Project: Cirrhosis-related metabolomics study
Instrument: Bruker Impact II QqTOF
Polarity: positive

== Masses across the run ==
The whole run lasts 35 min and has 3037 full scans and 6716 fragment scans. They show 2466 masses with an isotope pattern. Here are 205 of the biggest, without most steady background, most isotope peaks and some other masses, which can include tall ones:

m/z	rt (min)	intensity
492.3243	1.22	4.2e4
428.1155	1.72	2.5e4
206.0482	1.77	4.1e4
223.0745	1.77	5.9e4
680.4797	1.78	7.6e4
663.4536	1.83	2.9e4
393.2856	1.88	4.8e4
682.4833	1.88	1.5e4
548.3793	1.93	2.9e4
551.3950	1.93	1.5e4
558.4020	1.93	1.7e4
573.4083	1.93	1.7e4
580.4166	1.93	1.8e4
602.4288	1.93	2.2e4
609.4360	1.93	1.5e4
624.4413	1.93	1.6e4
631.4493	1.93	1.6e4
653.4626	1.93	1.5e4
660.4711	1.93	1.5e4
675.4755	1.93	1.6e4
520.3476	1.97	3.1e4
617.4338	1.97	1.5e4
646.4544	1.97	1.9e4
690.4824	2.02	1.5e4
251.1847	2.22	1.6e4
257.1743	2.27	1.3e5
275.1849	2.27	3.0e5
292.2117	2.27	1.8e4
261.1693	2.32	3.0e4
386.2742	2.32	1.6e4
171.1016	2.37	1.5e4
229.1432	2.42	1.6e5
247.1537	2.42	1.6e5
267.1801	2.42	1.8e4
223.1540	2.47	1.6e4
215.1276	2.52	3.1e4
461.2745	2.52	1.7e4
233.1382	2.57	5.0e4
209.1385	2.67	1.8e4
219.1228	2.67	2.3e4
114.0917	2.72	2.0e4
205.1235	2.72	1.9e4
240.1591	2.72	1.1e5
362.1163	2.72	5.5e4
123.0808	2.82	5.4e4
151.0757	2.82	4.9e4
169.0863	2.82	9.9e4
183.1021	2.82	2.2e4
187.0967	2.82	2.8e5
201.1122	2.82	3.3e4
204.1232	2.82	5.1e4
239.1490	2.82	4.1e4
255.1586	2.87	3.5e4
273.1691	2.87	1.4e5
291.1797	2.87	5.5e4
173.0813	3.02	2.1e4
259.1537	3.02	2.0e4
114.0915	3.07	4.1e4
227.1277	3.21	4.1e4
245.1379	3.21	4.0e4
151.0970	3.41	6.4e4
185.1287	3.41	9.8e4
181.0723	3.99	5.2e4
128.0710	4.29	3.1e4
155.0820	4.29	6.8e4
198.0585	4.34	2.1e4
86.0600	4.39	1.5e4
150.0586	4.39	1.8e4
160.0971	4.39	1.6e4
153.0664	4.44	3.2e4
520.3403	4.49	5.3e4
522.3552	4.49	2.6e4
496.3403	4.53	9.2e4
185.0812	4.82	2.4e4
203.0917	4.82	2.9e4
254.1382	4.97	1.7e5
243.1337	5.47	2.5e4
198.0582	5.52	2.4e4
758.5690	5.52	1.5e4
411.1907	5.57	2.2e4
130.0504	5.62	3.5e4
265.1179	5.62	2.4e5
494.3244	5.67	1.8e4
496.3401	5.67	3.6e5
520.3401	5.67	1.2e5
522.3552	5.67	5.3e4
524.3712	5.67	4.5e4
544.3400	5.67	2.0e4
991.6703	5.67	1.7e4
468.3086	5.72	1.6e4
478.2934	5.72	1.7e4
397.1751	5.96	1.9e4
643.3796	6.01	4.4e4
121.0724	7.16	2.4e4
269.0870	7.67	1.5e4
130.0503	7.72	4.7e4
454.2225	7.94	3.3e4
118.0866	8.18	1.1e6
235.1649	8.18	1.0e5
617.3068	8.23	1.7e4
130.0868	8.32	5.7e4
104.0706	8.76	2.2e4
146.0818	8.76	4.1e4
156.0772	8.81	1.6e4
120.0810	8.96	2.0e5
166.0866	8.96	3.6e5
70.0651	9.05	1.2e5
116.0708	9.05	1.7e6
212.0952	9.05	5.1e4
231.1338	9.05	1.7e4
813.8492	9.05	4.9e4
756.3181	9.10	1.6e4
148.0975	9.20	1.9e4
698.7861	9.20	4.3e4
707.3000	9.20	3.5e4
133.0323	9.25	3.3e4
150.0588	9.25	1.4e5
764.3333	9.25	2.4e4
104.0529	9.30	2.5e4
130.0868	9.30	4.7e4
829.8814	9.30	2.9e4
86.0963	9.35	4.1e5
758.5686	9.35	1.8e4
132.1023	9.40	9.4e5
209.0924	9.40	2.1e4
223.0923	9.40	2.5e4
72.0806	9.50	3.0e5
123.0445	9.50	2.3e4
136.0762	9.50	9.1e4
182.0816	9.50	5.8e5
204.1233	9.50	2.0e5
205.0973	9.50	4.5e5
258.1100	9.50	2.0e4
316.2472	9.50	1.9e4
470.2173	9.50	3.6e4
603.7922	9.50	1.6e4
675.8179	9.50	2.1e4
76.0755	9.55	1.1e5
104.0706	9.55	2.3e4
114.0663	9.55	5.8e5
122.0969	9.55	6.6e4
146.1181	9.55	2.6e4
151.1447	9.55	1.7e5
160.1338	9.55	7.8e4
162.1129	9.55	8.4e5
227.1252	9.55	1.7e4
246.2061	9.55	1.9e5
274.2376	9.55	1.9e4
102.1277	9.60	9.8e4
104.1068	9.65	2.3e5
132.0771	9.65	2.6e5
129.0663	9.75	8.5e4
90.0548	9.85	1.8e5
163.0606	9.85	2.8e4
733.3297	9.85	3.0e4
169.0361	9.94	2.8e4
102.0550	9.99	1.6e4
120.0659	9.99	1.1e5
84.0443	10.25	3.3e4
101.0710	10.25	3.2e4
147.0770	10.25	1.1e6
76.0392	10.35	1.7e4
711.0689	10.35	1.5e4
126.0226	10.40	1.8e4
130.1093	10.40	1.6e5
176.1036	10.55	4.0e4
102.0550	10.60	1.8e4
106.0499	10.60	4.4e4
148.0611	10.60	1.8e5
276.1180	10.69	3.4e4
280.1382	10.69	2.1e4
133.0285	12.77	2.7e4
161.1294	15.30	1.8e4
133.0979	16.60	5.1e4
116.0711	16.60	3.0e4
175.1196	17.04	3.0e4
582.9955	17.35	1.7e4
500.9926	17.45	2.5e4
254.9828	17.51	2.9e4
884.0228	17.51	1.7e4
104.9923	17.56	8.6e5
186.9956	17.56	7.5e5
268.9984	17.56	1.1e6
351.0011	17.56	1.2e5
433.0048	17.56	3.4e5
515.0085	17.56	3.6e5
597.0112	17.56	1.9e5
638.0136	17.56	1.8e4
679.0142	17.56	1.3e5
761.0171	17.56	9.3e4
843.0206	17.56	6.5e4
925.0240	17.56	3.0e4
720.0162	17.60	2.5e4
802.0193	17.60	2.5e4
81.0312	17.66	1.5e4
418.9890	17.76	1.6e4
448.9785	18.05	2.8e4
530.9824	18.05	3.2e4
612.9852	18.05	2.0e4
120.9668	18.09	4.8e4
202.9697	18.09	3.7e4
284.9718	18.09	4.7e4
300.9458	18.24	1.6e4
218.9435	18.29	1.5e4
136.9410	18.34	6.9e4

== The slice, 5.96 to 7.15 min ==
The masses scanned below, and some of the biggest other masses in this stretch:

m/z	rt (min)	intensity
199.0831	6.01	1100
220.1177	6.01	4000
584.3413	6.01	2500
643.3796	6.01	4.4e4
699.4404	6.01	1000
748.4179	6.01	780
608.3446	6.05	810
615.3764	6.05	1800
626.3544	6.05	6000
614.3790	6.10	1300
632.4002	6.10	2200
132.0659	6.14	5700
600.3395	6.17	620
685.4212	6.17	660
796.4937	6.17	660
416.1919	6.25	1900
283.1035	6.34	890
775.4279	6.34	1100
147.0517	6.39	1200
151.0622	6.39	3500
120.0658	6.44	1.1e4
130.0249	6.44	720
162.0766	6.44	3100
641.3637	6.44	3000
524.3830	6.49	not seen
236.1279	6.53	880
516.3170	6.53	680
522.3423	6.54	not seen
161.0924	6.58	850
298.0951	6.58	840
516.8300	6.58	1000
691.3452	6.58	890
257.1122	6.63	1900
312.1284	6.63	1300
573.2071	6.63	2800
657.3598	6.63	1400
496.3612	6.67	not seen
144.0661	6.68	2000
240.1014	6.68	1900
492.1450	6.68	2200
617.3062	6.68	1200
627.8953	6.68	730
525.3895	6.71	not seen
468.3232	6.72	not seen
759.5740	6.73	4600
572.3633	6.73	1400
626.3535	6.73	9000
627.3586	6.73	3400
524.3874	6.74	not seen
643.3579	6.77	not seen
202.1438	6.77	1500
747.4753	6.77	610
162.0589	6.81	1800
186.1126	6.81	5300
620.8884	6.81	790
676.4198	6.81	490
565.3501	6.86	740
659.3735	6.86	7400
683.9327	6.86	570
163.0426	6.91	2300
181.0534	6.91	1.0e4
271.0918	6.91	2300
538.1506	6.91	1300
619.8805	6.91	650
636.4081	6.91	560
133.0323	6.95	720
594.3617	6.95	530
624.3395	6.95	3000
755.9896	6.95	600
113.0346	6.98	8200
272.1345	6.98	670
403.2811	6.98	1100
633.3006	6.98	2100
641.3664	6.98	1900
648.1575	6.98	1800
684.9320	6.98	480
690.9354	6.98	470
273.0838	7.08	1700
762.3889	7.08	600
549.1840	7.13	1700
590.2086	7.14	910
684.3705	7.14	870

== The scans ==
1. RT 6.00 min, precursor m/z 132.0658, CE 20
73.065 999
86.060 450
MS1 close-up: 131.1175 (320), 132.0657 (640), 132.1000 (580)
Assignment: C5H10NO3+; most likely C5H9NO3 as [M+H]+. No structure assigned.
Candidates for C5H9NO3 [M+H]+, with the chance of each:
- N-acetylalanine, CC(=O)NC(C)C(=O)O (0.18)
- 4-hydroxybut-2-enyl carbamate, NC(=O)OCC=CCO (0.06)
- 4-hydroxyproline, O=C(O)C1CC(O)CN1 (0.06)
- something else (0.70)
Assigned peaks:
- 73.065 C4H9O+
- 86.060 C4H8NO+

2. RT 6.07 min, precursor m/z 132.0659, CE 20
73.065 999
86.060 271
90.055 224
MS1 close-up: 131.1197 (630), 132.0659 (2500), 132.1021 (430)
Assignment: C5H10NO3+; most likely C5H9NO3 as [M+H]+. No structure assigned.
Candidates for C5H9NO3 [M+H]+, with the chance of each:
- N-acetylalanine, CC(=O)NC(C)C(=O)O (0.18)
- 4-hydroxybut-2-enyl carbamate, NC(=O)OCC=CCO (0.06)
- 4-hydroxyproline, O=C(O)C1CC(O)CN1 (0.06)
- something else (0.70)
Assigned peaks:
- 73.065 C4H9O+
- 86.060 C4H8NO+
- 90.055 C3H8NO2+

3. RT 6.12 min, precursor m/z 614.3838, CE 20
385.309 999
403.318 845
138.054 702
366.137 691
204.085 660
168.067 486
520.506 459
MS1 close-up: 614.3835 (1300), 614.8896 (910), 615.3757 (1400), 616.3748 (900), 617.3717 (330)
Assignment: Best ion formula, uncertain: C32H56NO10+. This ion alone may not settle the call.
Assigned peaks:
- 138.054 C7H8NO2+
- 168.067 C8H10NO3+
- 204.085 C8H14NO5+
- 366.137 C14H24NO10+
- 385.309 C26H41O2+
- 403.318 C26H43O3+

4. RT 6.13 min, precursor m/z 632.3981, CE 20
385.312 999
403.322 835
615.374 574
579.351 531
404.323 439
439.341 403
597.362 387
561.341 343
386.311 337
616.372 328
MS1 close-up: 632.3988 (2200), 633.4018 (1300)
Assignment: Best ion formula, uncertain: C32H58NO11+.
Assigned peaks:
- 403.322 C26H43O3+
- 439.341 C26H47O5+
- 561.341 C32H49O8+
- 579.351 C32H51O9+
- 597.362 C32H53O10+
- 615.374 C32H55O11+
- 616.372 C31H54NO11+

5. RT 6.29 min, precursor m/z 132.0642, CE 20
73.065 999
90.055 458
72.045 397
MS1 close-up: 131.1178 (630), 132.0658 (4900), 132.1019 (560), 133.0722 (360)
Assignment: C5H10NO3+; most likely C5H9NO3 as [M+H]+. No structure assigned. Class: Carboxylic acids and derivatives.
Candidates for C5H9NO3 [M+H]+, with the chance of each:
- N-Acetyl-beta-alanine, CC(=O)NCCC(=O)O (0.08)
- N-acetylalanine, CC(=O)NC(C)C(=O)O (0.04)
- something else (0.88)
Assigned peaks:
- 72.045 C3H6NO+
- 73.065 C4H9O+
- 90.055 C3H8NO2+

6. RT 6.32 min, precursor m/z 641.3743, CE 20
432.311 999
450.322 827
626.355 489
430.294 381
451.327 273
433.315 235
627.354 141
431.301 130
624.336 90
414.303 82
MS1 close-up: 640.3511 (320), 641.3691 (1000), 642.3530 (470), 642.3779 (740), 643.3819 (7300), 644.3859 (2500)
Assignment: Not annotated.

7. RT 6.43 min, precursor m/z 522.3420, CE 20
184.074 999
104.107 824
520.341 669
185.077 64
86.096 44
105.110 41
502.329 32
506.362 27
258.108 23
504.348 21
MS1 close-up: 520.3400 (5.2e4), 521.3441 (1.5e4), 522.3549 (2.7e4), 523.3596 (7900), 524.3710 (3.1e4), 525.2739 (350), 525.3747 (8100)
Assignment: Best ion formula, uncertain: C26H51NO7P+. What was isolated is the M+2 isotope of that ion.

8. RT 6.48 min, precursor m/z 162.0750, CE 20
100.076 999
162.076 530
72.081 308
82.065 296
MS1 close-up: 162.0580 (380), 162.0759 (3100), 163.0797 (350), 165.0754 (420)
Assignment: Best ion formula, uncertain: C6H12NO4+.
Candidates, with the chance of each:
- CN1CC(O)CC1OC(=O)O as [M+H]+ (0.33)
- 1,3-dihydroxy-1-methylpyrrolidin-1-ium-2-carboxylic acid, C[N+]1(O)CCC(O)C1C(=O)O as [M]+ (0.04)
- something else (0.63)
Assigned peaks:
- 72.081 C4H10N+
- 82.065 C5H8N+
- 100.076 C5H10NO+
- 162.076 precursor

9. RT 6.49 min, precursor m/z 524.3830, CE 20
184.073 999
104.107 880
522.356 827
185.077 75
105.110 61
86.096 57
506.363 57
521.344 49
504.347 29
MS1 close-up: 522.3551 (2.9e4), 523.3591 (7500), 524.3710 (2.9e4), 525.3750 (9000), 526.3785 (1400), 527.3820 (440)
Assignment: By mass alone: 104.107 C5H14NO+, 86.096 C5H12N+. Commonly read as 104.107 (choline), though other structures fit.

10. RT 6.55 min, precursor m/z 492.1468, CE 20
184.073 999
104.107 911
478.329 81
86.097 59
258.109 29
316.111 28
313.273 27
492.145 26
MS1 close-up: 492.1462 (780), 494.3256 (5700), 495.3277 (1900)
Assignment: By mass alone: 104.107 C5H14NO+, 86.097 C5H12N+. Commonly read as 104.107 (choline), though other structures fit. Formula candidates: C21H27NNaO11+ 0.14.

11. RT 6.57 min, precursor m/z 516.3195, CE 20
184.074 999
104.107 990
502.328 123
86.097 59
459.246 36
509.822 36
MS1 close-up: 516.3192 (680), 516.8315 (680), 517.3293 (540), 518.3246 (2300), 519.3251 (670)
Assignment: By mass alone: 104.107 C5H14NO+, 86.097 C5H12N+. Commonly read as 104.107 (choline), though other structures fit.

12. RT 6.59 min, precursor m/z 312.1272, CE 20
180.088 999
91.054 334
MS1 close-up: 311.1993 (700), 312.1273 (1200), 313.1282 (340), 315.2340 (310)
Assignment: [M+H]+ of C12H17N5O5; a weak lead is N2,N2-Dimethylguanosine, CN(C)c1nc2c(ncn2C2OC(CO)C(O)C2O)c(=O)[nH]1 or something close to it.
Candidates for C12H17N5O5 [M+H]+, with the chance of each:
- N2,N2-Dimethylguanosine, CN(C)c1nc2c(ncn2C2OC(CO)C(O)C2O)c(=O)[nH]1 (0.27)
- CCNc1nc2c(=O)[nH]cnc2n1C1OC(CO)C(O)C1O (0.04)
- something else (0.69)
Assigned peaks:
- 91.054 C7H7+
- 180.088 C7H10N5O+

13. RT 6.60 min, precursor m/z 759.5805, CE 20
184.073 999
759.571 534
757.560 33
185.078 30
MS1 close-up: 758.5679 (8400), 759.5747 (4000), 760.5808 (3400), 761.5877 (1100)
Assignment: A weak lead: PC 34:2, C42H80NO8P, [M+H]+. What was isolated is the M+1 isotope of that ion.

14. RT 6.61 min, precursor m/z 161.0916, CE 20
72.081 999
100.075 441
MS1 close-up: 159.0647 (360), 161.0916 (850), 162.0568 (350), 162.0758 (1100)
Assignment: Ion formula C6H13N2O3+; adduct and structure open. This ion alone may not settle the call.
Assigned peaks:
- 72.081 C4H10N+
- 100.075 C5H10NO+

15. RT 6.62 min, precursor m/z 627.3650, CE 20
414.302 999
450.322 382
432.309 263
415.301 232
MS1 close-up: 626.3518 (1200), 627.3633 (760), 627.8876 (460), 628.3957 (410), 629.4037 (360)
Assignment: Best ion formula, uncertain: C32H52NO11+. What was isolated is the M+1 isotope of that ion.

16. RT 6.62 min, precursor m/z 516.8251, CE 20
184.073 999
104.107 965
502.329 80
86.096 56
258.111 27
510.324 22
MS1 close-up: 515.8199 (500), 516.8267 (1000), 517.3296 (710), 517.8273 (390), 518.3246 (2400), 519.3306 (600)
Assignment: By mass alone: 104.107 C5H14NO+, 86.096 C5H12N+. Commonly read as 104.107 (choline), though other structures fit.

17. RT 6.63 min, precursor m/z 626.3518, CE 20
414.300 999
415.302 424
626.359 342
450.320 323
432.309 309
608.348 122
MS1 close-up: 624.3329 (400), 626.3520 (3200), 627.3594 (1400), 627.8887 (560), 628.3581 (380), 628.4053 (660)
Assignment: C32H52NO11+; most likely C32H51NO11 as [M+H]+. No structure assigned. Class: Steroids and steroid derivatives.
Candidates for C32H51NO11 [M+H]+, with the chance of each:
- CC(CCC(=O)NCC(=O)O)C1CCC2C3CCC4CC(OC5OC(C(=O)O)C(O)C(O)C5O)CCC4(C)C3CC(O)C12C (in silico) (0.17)
- Glycochenodeoxycholic acid 3-glucuronide, CC(CCC(=O)NCC(=O)O)C1CCC2C3C(O)CC4CC(OC5OC(C(=O)O)C(O)C(O)C5O)CCC4(C)C3CCC12C (0.15)
- something else (0.68)
Assigned peaks:
- 414.300 C26H40NO3+
- 432.309 C26H42NO4+
- 450.320 C26H44NO5+
- 608.348 C32H50NO10+
- 626.359 precursor

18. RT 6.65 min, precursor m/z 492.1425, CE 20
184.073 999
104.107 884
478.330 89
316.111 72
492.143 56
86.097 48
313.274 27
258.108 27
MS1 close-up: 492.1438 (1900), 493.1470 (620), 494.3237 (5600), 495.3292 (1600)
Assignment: By mass alone: 104.107 C5H14NO+. Commonly read as 104.107 (choline), though other structures fit. Formula candidates: C23H27NO9P+ 0.15.

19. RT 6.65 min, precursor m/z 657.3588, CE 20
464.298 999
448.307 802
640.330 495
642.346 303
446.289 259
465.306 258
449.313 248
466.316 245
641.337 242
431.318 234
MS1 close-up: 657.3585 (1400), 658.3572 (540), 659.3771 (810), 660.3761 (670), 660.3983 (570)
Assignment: Losses from the precursor: NH3 to 640.330. Formula candidates: C32H53N2O12+ 0.39; C37H53O10+ 0.14; C35H54NaO10+ 0.08.

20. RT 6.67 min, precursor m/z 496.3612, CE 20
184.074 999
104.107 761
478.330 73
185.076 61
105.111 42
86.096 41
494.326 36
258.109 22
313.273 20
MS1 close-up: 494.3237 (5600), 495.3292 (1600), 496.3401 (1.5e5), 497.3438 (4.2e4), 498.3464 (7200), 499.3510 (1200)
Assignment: By mass alone: 104.107 C5H14NO+. Commonly read as 104.107 (choline), though other structures fit. Formula candidates: C26H51NNaO6+ 0.14.

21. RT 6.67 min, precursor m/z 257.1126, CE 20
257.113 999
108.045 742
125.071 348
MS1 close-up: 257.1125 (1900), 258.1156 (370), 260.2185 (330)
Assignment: C11H17N2O5+; most likely C11H16N2O5 as [M+H]+. No structure assigned. A better scan would help confirm this.
Candidates for C11H16N2O5 [M+H]+, with the chance of each:
- 1-(beta-Ribofuranosyl)-1,4-dihydronicotinamide, NC(=O)C1=CN(C2OC(CO)C(O)C2O)C=CC1 (0.42)
- O=C(NC1OC(CO)C(O)C1O)C1C=CC=NC1 (0.03)
- something else (0.55)
Assigned peaks:
- 108.045 C6H6NO+
- 125.071 C6H9N2O+
- 257.113 precursor

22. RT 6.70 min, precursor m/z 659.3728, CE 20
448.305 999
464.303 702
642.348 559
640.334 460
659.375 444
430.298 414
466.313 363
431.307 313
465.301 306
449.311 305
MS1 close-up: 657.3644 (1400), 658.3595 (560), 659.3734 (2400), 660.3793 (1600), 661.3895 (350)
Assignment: Losses from the precursor: NH3 to 642.348. Formula candidates: C32H55N2O12+ 0.19; C27H55N4O14+ 0.14.

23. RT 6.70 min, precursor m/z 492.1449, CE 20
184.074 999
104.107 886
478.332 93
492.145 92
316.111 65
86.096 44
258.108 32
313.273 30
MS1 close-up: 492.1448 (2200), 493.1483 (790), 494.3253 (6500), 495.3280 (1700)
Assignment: By mass alone: 104.107 C5H14NO+. Commonly read as 104.107 (choline), though other structures fit. Formula candidates: C30H22NO6+ 0.16.

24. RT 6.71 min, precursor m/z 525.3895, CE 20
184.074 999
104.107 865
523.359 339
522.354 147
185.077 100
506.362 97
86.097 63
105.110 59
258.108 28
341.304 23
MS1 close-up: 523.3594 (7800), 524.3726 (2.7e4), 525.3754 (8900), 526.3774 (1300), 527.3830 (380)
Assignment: By mass alone: 104.107 C5H14NO+, 86.097 C5H12N+. Commonly read as 104.107 (choline), though other structures fit.

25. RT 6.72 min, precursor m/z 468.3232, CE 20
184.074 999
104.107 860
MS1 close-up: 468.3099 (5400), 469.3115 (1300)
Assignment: Best ion formula, uncertain: C23H51NO4PS+.
Candidates, with the chance of each:
- CCCCCCCCCCCCCCCCSCCOP(=O)([O-])OCC[N+](C)(C)C as [M+H]+ (0.18)
- CCCCCCCCCCCCCCCSCCCOP(=O)(O)OCC[N+](C)(C)C as [M+H]+ (0.06)
- something else (0.76)
Assigned peaks:
- 104.107 C5H14NO+
- 184.074 C5H15NO4P+

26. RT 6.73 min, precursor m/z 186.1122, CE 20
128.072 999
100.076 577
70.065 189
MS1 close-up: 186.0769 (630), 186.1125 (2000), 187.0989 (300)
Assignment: C9H16NO3+; most likely C9H15NO3 as [M+H]+. No structure assigned.
Candidates for C9H15NO3 [M+H]+, with the chance of each:
- CC(=O)CCN1CCCC1C(=O)O (in silico) (0.18)
- something else (0.82)
Assigned peaks:
- 70.065 C4H8N+
- 100.076 C5H10NO+
- 128.072 C6H10NO2+

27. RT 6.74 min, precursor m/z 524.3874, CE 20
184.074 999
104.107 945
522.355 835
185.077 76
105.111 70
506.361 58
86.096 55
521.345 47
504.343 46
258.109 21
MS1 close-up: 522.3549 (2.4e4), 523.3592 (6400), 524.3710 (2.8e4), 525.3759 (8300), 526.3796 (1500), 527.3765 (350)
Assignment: By mass alone: 104.107 C5H14NO+, 86.096 C5H12N+. Commonly read as 104.107 (choline), though other structures fit.

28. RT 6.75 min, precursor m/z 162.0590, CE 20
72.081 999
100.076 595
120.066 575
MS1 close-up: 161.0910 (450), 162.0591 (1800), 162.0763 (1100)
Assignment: Best ion formula, uncertain: C6H12NO2S+.
Assigned peaks:
- 72.081 C4H10N+
- 100.076 C5H10NO+

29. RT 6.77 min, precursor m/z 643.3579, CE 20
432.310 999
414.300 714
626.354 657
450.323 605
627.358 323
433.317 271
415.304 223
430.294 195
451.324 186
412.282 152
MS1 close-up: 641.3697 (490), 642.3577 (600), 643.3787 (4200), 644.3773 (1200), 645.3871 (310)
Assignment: Formula candidates: C29H55O15+ 0.09.

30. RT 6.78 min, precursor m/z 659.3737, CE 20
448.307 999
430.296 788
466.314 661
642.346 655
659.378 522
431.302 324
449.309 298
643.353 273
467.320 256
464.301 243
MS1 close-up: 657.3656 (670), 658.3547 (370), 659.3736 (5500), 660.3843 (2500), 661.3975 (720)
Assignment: Losses from the precursor: NH3 to 642.346. Formula candidates: C32H55N2O12+ 0.34; C37H55O10+ 0.12.

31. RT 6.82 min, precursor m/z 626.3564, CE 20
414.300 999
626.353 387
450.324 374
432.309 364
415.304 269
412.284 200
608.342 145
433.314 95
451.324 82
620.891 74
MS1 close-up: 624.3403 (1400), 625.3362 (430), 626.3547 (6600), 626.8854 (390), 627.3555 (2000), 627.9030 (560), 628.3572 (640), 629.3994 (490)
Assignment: C32H52NO11+; most likely C32H51NO11 as [M+H]+. No structure assigned.
Candidates for C32H51NO11 [M+H]+, with the chance of each:
- CC(CCC(=O)NCC(=O)O)C1CCC2C3CCC4CC(OC5OC(C(=O)O)C(O)C(O)C5O)CCC4(C)C3CC(O)C12C (in silico) (0.17)
- Glycochenodeoxycholic acid 3-glucuronide, CC(CCC(=O)NCC(=O)O)C1CCC2C3C(O)CC4CC(OC5OC(C(=O)O)C(O)C(O)C5O)CCC4(C)C3CCC12C (0.15)
- something else (0.68)
Assigned peaks:
- 412.284 C26H38NO3+
- 414.300 C26H40NO3+
- 450.324 C26H44NO5+
- 608.342 C32H50NO10+
- 626.353 precursor

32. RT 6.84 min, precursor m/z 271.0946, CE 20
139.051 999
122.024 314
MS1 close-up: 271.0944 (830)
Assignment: C11H15N2O6+; most likely C11H14N2O6 as [M+H]+. No structure assigned.
Assigned peaks:
- 122.024 C6H4NO2+
- 139.051 C6H7N2O2+

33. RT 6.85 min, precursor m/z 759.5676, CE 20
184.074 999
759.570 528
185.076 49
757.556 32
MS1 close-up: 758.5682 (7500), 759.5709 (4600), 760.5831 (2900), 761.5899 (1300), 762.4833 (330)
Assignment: Best ion formula, uncertain: C41H80N2O8P+.
Assigned peaks:
- 184.074 C5H15NO4P+
- 759.570 precursor

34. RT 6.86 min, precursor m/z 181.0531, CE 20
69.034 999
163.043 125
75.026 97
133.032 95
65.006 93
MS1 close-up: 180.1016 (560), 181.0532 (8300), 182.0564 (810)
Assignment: C6H13O4S+; most likely C6H12O4S as [M+H]+. No structure assigned. A better scan would help confirm this.
Assigned peaks:
- 65.006 CH5OS+
- 69.034 C4H5O+
- 75.026 C3H7S+
- 133.032 C5H9O2S+
- 163.043 C6H11O3S+

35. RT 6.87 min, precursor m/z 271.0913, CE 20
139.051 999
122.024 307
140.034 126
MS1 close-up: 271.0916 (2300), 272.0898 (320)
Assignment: C11H15N2O6+; most likely C11H14N2O6 as [M+H]+. No structure assigned.
Candidates for C11H14N2O6 [M+H]+, with the chance of each:
- 1 Beta-ribofuranosylpyridin-4-one 3-carboxamide, NC(=O)c1cn(C2OC(CO)C(O)C2O)ccc1=O (0.42)
- NC(=O)c1cccn(C2OC(CO)C(O)C2O)c1=O (0.03)
- something else (0.55)
Assigned peaks:
- 122.024 C6H4NO2+
- 139.051 C6H7N2O2+
- 140.034 C6H6NO3+

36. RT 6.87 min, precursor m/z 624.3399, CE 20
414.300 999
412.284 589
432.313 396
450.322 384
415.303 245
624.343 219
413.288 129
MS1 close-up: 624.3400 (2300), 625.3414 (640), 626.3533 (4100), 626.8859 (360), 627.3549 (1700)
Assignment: Formula candidates: C32H50NO11+ 0.24.

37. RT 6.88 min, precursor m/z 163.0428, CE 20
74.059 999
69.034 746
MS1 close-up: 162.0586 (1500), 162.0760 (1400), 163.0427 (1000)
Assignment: Elutes with scan 34, and together they fit one molecule, C6H12O4S, as [M+H]+ there and [M+H-H2O]+ here. So this ion is probably C6H11O3S+.

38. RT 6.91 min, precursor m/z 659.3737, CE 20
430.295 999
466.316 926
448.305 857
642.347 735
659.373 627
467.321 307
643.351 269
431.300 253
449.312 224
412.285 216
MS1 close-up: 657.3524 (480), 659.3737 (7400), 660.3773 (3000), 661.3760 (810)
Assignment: Losses from the precursor: NH3 to 642.347. Formula candidates: C32H55N2O12+ 0.36; C37H55O10+ 0.11.

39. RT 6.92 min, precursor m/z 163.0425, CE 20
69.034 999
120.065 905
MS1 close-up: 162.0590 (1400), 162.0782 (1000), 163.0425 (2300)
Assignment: Elutes with scan 34, and together they fit one molecule, C6H12O4S, as [M+H]+ there and [M+H-H2O]+ here. That would make the ion C6H11O3S+.
Assigned peaks:
- 69.034 C4H5O+

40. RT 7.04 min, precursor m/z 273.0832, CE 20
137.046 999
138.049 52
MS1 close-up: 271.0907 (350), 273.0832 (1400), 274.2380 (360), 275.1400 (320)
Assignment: Best ion formula, uncertain: C10H9N8O2+.
Assigned peaks:
- 137.046 C5H5N4O+

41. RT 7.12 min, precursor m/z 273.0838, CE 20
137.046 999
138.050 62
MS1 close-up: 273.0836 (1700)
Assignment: Best ion formula, uncertain: C10H9N8O2+.
Assigned peaks:
- 137.046 C5H5N4O+

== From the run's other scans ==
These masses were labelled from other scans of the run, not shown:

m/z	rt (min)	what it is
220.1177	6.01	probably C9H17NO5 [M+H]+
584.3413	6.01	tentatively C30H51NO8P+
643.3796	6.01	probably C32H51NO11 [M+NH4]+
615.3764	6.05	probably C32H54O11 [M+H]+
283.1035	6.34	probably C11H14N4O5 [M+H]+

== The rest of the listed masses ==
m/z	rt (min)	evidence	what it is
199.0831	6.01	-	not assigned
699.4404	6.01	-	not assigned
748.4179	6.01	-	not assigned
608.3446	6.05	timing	probably [M+H-H2O]+ of the molecule that gives 643.3796 (C32H51NO11)
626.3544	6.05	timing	probably [M+H]+ of the molecule that gives 643.3796 (C32H51NO11)
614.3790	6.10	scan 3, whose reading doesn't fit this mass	not assigned
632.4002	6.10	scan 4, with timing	probably [M+NH4]+ of the molecule that gives 615.3764 (C32H54O11)
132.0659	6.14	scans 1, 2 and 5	probably C5H9NO3 [M+H]+
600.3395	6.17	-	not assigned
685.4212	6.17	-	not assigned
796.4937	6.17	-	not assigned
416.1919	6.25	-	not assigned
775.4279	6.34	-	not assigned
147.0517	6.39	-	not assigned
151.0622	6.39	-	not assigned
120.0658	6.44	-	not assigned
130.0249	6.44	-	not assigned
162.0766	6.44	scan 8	tentatively C6H12NO4+
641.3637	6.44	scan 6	not assigned
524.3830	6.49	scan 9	not assigned
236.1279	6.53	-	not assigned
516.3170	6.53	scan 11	not assigned
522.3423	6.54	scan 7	perhaps an isotope peak of C26H51NO7P+ (not in the survey scan, so doubtful)
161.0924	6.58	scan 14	probably C6H13N2O3+
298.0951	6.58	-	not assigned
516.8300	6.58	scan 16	not assigned
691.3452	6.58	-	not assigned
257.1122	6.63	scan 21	probably C11H16N2O5 [M+H]+
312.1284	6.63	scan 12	tentatively N2,N2-Dimethylguanosine or an isomer, C12H17N5O5 [M+H]+
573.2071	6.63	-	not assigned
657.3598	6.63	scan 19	not assigned
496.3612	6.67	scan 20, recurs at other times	not assigned (perhaps background, or a peak's tail)
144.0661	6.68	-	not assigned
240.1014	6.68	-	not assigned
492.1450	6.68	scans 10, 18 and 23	not assigned
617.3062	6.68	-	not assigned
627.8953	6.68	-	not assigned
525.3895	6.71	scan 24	not assigned
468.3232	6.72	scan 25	tentatively C23H51NO4PS+ (not in the survey scan, so doubtful)
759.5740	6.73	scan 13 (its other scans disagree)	perhaps an isotope peak of C42H81NO8P+
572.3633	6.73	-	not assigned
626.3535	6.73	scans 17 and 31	probably C32H51NO11 [M+H]+
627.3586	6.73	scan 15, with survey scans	probably an isotope peak of 626.3535
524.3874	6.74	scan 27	not assigned
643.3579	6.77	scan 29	not assigned
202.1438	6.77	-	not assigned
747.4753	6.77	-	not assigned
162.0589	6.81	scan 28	tentatively C6H12NO2S+
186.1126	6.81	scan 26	probably C9H15NO3 [M+H]+
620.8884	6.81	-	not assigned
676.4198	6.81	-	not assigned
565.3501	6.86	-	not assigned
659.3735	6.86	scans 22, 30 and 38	not assigned
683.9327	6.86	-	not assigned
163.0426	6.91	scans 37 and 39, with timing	probably [M+H-H2O]+ of the molecule that gives 181.0534 (C6H12O4S)
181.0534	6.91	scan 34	probably C6H12O4S [M+H]+
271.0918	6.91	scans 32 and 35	probably C11H14N2O6 [M+H]+
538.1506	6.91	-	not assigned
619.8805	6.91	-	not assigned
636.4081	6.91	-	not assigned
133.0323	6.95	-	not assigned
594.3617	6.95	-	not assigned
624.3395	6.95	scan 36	not assigned
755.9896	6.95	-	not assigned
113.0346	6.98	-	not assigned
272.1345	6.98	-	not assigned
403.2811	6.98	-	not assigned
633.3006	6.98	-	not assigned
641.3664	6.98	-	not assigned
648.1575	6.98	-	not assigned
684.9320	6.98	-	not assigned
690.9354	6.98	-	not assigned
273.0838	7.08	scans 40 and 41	tentatively C10H9N8O2+
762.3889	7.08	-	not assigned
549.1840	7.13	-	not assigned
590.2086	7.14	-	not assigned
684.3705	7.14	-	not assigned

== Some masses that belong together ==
- At 6.01 min, 3 masses probably come from one molecule, C32H51NO11: 643.3796 [M+NH4]+, 626.3544 [M+H]+ and 608.3446 [M+H-H2O]+.
- At 6.05 min, 2 masses probably come from one molecule, C32H54O11: 615.3764 [M+H]+ and 632.4002 [M+NH4]+.
- At 6.91 min, 2 masses probably come from one molecule, C6H12O4S: 181.0534 [M+H]+ and 163.0426 [M+H-H2O]+.